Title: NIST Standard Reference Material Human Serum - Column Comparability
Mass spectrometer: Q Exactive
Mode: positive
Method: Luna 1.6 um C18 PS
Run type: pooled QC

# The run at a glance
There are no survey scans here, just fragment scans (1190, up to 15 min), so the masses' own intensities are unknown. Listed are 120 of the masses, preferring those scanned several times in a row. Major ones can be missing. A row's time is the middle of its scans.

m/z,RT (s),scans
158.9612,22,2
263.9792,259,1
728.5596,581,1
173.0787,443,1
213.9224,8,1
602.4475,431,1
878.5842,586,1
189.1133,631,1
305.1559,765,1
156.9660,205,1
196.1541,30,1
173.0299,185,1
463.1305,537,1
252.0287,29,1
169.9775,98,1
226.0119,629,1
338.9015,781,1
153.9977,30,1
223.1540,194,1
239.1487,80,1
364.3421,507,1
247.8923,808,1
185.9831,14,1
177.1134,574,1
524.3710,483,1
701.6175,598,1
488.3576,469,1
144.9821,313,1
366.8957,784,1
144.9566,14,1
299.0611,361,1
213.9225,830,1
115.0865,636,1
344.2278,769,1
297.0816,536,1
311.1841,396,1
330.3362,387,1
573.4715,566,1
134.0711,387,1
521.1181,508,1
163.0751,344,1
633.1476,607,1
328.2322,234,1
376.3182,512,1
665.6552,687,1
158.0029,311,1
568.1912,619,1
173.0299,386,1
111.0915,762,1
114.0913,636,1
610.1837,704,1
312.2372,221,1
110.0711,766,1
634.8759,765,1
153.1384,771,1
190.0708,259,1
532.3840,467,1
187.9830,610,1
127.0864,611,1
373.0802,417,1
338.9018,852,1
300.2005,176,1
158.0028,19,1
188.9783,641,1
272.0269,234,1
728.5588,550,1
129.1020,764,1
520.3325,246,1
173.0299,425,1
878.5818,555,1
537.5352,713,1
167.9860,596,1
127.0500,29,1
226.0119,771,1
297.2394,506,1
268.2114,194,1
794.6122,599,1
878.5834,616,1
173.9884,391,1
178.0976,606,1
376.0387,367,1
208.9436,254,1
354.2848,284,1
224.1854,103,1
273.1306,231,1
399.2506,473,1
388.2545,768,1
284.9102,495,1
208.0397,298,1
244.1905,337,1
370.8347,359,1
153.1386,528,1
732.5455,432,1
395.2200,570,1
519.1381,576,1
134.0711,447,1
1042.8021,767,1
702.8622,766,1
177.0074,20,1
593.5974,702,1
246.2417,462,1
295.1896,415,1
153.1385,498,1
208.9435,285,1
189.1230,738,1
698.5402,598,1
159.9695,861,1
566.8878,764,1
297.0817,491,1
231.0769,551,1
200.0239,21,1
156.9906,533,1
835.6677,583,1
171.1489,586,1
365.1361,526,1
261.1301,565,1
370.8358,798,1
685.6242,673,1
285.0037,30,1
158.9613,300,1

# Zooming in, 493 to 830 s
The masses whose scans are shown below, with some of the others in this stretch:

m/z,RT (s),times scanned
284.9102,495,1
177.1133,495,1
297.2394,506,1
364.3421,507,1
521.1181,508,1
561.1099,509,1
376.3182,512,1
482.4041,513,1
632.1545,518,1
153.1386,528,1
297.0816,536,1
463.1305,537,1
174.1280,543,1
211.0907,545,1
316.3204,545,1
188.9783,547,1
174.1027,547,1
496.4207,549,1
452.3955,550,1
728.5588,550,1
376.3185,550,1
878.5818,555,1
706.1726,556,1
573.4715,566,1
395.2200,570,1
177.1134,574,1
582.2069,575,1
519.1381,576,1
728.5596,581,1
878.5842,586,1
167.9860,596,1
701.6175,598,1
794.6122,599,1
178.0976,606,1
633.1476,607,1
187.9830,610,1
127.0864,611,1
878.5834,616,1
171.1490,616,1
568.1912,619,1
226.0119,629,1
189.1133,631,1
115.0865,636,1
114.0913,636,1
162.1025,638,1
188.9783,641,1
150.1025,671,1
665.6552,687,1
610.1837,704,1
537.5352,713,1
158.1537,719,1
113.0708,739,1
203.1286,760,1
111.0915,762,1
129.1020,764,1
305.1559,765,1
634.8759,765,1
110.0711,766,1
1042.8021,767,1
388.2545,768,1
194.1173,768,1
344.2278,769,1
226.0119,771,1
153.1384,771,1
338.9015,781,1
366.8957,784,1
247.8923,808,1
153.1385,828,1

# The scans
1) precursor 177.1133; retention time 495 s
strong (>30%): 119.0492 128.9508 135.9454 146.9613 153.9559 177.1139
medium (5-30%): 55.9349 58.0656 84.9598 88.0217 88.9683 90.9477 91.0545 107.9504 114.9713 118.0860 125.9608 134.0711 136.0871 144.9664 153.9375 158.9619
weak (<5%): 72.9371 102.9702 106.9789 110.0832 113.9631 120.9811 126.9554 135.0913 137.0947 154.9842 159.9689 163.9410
Unknown.

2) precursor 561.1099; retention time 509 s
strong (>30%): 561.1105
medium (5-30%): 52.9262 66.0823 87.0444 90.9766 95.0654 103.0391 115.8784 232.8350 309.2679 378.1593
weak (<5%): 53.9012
Unassigned.

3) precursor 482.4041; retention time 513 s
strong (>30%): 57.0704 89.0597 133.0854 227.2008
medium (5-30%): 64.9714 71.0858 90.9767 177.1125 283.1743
Ion C25H56NO7+, likely [M+NH4]+ of C25H52O7; structure open. Confidence 0.85.
Ranked candidates for C25H52O7 [M+NH4]+: 0.29 CCCCCCCCCCCCCOCCOCCOCCOCCOCCOCCO; 0.06 CCCCCCCCCCCC(C)OCCOCCOCCOCCOCCOCCO (in silico); 0.65 other
Fragment ions: 283.1743 = C12H27O7+; 227.2008 = C14H27O2+; 71.0858 = C5H11+; 57.0704 = C4H9+

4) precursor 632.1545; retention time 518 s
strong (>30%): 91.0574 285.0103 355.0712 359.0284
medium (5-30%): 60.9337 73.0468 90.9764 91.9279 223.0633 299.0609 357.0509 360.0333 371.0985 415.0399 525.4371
Likely siloxane background ion. Confidence 0.95.

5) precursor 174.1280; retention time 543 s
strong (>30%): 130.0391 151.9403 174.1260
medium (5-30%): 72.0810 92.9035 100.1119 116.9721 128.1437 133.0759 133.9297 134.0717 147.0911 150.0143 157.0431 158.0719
Best ion formula, uncertain: C12H16N+.

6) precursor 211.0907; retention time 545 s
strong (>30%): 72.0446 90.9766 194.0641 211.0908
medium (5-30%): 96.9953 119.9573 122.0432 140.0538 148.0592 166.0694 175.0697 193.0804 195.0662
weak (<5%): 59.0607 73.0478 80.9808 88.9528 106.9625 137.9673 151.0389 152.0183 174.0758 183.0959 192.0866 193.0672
Mass differences fit NH3 to 194.0641, 2 H2O to 175.0697, CH3NO to 166.0694.

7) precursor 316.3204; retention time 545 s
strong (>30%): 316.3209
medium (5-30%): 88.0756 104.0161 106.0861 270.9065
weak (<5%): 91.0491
Best ion formula, uncertain: C19H42NO2+.

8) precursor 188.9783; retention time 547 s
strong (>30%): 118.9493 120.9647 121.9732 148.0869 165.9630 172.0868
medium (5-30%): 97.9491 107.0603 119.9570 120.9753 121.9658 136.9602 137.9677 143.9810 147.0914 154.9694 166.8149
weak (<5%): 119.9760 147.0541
Likely inorganic or metal-containing ion. Confidence 0.80.

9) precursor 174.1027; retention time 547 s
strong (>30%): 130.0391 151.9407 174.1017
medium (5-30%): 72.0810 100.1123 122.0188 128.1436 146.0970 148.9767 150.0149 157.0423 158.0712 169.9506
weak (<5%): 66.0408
Best ion formula, uncertain: C10H12N3+. This ion alone may not settle the call.

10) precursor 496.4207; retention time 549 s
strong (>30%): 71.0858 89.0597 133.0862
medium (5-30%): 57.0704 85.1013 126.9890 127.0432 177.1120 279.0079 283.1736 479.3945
[M+NH4]+ of C26H54O7; a weak lead is 3,6,9,12,15,18-Hexaoxadotriacontan-1-ol, CCCCCCCCCCCCCCOCCOCCOCCOCCOCCOCCO or something close to it. Confidence 0.59. Likely class: Organooxygen compounds.
Fragment ions: 479.3945 = C26H55O7+ (NH3 lost); 283.1736 = C12H27O7+; 85.1013 = C6H13+; 71.0858 = C5H11+; 57.0704 = C4H9+

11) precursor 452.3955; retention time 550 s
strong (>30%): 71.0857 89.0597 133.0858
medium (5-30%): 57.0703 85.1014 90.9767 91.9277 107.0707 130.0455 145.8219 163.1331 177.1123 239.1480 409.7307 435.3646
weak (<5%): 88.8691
[M+NH4]+ of C24H50O6; a weak lead is CCCCCCCCCCCCCCOCCOCCOCCOCCOCCO or something close to it. Confidence 0.53. Likely class: Organooxygen compounds.
Fragment ions: 239.1480 = C10H23O6+; 163.1331 = C8H19O3+; 107.0707 = C4H11O3+; 85.1014 = C6H13+; 71.0857 = C5H11+; 57.0703 = C4H9+

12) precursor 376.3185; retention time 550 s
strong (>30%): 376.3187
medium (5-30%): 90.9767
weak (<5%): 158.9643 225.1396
Composition C22H43NNaO2+; not identified further. This ion alone may not settle the call.

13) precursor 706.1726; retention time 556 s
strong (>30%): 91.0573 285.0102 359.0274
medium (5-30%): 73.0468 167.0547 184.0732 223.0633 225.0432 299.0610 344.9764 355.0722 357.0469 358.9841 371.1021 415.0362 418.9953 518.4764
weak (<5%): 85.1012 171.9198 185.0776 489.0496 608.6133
Likely siloxane background ion. Confidence 0.95.

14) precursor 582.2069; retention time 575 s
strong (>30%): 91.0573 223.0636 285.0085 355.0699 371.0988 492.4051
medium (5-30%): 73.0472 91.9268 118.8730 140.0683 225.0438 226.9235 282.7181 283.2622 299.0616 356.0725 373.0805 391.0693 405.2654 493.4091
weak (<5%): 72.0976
Likely siloxane background ion. Confidence 0.95.

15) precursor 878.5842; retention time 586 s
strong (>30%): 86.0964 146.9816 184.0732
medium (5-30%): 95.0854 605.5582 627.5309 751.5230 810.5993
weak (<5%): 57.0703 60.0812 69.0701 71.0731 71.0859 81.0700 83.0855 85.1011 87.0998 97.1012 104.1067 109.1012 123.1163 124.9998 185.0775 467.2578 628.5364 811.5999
Best ion formula, uncertain: C47H86NNaO10P+. This ion alone may not settle the call. Confidence 0.71.
Fragment ions: 146.9816 = C2H5NaO4P+; 95.0854 = C7H11+; 86.0964 = C5H12N+; 57.0703 = C4H9+

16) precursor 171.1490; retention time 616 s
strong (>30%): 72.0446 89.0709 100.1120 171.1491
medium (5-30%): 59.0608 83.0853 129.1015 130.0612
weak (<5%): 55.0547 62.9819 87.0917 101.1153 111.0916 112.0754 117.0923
Ion C9H19N2O+, likely [M+H]+ of C9H18N2O; structure open. Confidence 0.92.
Fragment ions: 171.1491 = precursor; 129.1015 = C6H13N2O+ (C3H6 lost); 100.1120 = C6H14N+ (C3H5NO lost); 89.0709 = C3H9N2O+ (C6H10 lost); 87.0917 = C4H11N2+ (C5H8O lost); 83.0853 = C6H11+ (C3H8N2O lost); 72.0446 = C3H6NO+ (C6H13N lost); 59.0608 = C2H7N2+

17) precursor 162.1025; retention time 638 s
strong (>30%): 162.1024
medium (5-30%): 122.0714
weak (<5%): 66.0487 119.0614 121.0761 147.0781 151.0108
Composition C9H12N3+; not identified further. Confidence 0.99.
Fragment ions: 162.1024 = precursor; 147.0781 = C8H9N3+•; 122.0714 = C6H8N3+ (C3H4 lost); 121.0761 = C7H9N2+ (C2H3N lost)

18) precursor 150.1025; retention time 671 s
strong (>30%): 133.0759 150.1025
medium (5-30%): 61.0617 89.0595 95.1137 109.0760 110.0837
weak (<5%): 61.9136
Composition C8H12N3+; not identified further. Confidence 1.00.
Fragment ions: 150.1025 = precursor; 133.0759 = C8H9N2+ (NH3 lost); 109.0760 = C6H9N2+ (C2H3N lost)

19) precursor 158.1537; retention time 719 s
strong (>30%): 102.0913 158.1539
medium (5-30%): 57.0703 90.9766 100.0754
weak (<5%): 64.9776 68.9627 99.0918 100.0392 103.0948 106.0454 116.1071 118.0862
Ion C9H20NO+, likely [M+H]+ of C9H19NO; structure open. Confidence 0.97.
Ranked candidates for C9H19NO [M+H]+: 0.04 3-methyl-N-(2-methylpropyl)butanamide, CC(C)CNC(=O)CC(C)C; 0.04 N,N-dibutylformamide, CCCCN(C=O)CCCC; 0.04 N-(2-methylpropyl)pentanamide, CCCCC(=O)NCC(C)C; 0.88 other
Fragment ions: 158.1539 = precursor; 102.0913 = C5H12NO+ (C4H8 lost); 100.0754 = C5H10NO+ (C4H10 lost); 57.0703 = C4H9+

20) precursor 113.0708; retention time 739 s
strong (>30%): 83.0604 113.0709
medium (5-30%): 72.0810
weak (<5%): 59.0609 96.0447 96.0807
Composition C5H9N2O+; not identified further. Confidence 0.99. Likely class: Azoles.
Ranked candidates for C5H9N2O [M]+: 0.19 (3-methylimidazol-3-ium-1-yl)methanol, C[n+]1ccn(CO)c1; 0.81 other
Fragment ions: 113.0709 = precursor; 83.0604 = C4H7N2+ (CH2O lost)

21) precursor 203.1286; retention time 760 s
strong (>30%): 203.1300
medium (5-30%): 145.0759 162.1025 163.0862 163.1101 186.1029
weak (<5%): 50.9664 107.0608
Composition C11H15N4+; not identified further. Confidence 1.00.
Fragment ions: 203.1300 = precursor; 186.1029 = C11H12N3+ (NH3 lost); 163.1101 = C9H13N3+•; 162.1025 = C9H12N3+ (C2H3N lost); 145.0759 = C9H9N2+ (C2H6N2 lost); 107.0608 = C6H7N2+ (C5H8N2 lost)

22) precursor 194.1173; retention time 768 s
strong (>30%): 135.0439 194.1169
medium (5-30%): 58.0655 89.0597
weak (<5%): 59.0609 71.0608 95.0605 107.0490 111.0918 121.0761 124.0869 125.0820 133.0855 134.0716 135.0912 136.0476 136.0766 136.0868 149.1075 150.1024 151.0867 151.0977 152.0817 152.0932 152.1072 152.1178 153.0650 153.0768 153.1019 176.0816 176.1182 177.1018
Composition C11H16NO2+; not identified further. Confidence 1.00.
Ranked candidates for C11H16NO2 [M]+: 0.24 (4-carboxyphenyl)methyl-trimethylazanium, C[N+](C)(C)Cc1ccc(C(=O)O)cc1; 0.76 other
Fragment ions: 194.1169 = precursor; 135.0439 = C8H7O2+ (C3H9N lost); 107.0490 = C7H7O+ (C4H9NO lost); 58.0655 = C3H8N+

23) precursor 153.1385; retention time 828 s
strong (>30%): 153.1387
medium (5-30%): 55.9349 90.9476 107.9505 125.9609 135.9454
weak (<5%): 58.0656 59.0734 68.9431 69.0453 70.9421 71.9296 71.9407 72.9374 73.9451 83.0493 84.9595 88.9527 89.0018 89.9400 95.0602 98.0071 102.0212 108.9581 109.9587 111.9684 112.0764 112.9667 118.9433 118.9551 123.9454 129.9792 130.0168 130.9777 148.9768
Best ion formula, uncertain: C9H17N2+. This ion alone may not settle the call.

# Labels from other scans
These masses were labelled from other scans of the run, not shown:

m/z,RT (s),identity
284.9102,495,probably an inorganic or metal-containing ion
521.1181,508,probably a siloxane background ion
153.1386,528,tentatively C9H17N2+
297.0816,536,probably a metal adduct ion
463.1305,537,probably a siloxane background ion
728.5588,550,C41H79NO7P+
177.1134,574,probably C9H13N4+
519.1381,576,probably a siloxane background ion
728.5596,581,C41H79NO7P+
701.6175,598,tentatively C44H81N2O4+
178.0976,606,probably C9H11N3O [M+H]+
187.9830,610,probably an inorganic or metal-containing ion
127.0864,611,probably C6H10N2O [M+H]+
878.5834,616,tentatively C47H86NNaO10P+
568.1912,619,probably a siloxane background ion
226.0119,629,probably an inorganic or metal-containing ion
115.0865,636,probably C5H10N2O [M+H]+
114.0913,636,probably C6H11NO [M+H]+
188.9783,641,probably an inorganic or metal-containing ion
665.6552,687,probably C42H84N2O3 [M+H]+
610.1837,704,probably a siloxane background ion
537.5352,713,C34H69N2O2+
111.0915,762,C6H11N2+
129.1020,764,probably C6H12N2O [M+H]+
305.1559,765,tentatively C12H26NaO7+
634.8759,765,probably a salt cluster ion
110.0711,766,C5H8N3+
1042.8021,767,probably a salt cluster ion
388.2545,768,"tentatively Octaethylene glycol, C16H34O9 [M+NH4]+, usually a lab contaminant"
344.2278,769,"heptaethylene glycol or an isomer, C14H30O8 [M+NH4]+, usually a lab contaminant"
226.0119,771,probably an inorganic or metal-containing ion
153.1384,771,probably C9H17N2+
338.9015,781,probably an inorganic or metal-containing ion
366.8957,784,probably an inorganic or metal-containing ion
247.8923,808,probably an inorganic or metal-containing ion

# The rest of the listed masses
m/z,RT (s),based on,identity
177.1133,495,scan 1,no label
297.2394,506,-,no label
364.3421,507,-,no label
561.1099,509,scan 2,no label
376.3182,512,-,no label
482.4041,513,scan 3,probably C25H52O7 [M+NH4]+
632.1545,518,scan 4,probably a siloxane background ion
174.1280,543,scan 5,tentatively C12H16N+
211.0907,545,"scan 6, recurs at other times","no label (perhaps background, or a peak's tail)"
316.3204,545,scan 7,tentatively C19H42NO2+
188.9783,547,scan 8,probably an inorganic or metal-containing ion
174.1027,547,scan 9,tentatively C10H12N3+
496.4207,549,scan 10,"tentatively 3,6,9,12,15,18-Hexaoxadotriacontan-1-ol or an isomer, C26H54O7 [M+NH4]+, usually a lab contaminant"
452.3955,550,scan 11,"tentatively CCCCCCCCCCCCCCOCCOCCOCCOCCOCCO or an isomer, C24H50O6 [M+NH4]+, usually a lab contaminant"
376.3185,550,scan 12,probably C22H43NNaO2+
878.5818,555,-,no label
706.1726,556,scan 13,probably a siloxane background ion
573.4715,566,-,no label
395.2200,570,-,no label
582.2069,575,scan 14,probably a siloxane background ion
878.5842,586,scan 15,tentatively C47H86NNaO10P+
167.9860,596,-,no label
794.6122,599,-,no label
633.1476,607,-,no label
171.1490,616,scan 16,probably C9H18N2O [M+H]+
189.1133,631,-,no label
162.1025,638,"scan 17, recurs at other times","C9H12N3+ (perhaps background, or a peak's tail)"
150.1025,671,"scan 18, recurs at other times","C8H12N3+ (perhaps background, or a peak's tail)"
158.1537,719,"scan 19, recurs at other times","probably C9H19NO [M+H]+ (perhaps background, or a peak's tail)"
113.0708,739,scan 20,C5H9N2O+
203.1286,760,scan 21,C11H15N4+
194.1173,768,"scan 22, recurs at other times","C11H16NO2+ (perhaps background, or a peak's tail)"
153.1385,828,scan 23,tentatively C9H17N2+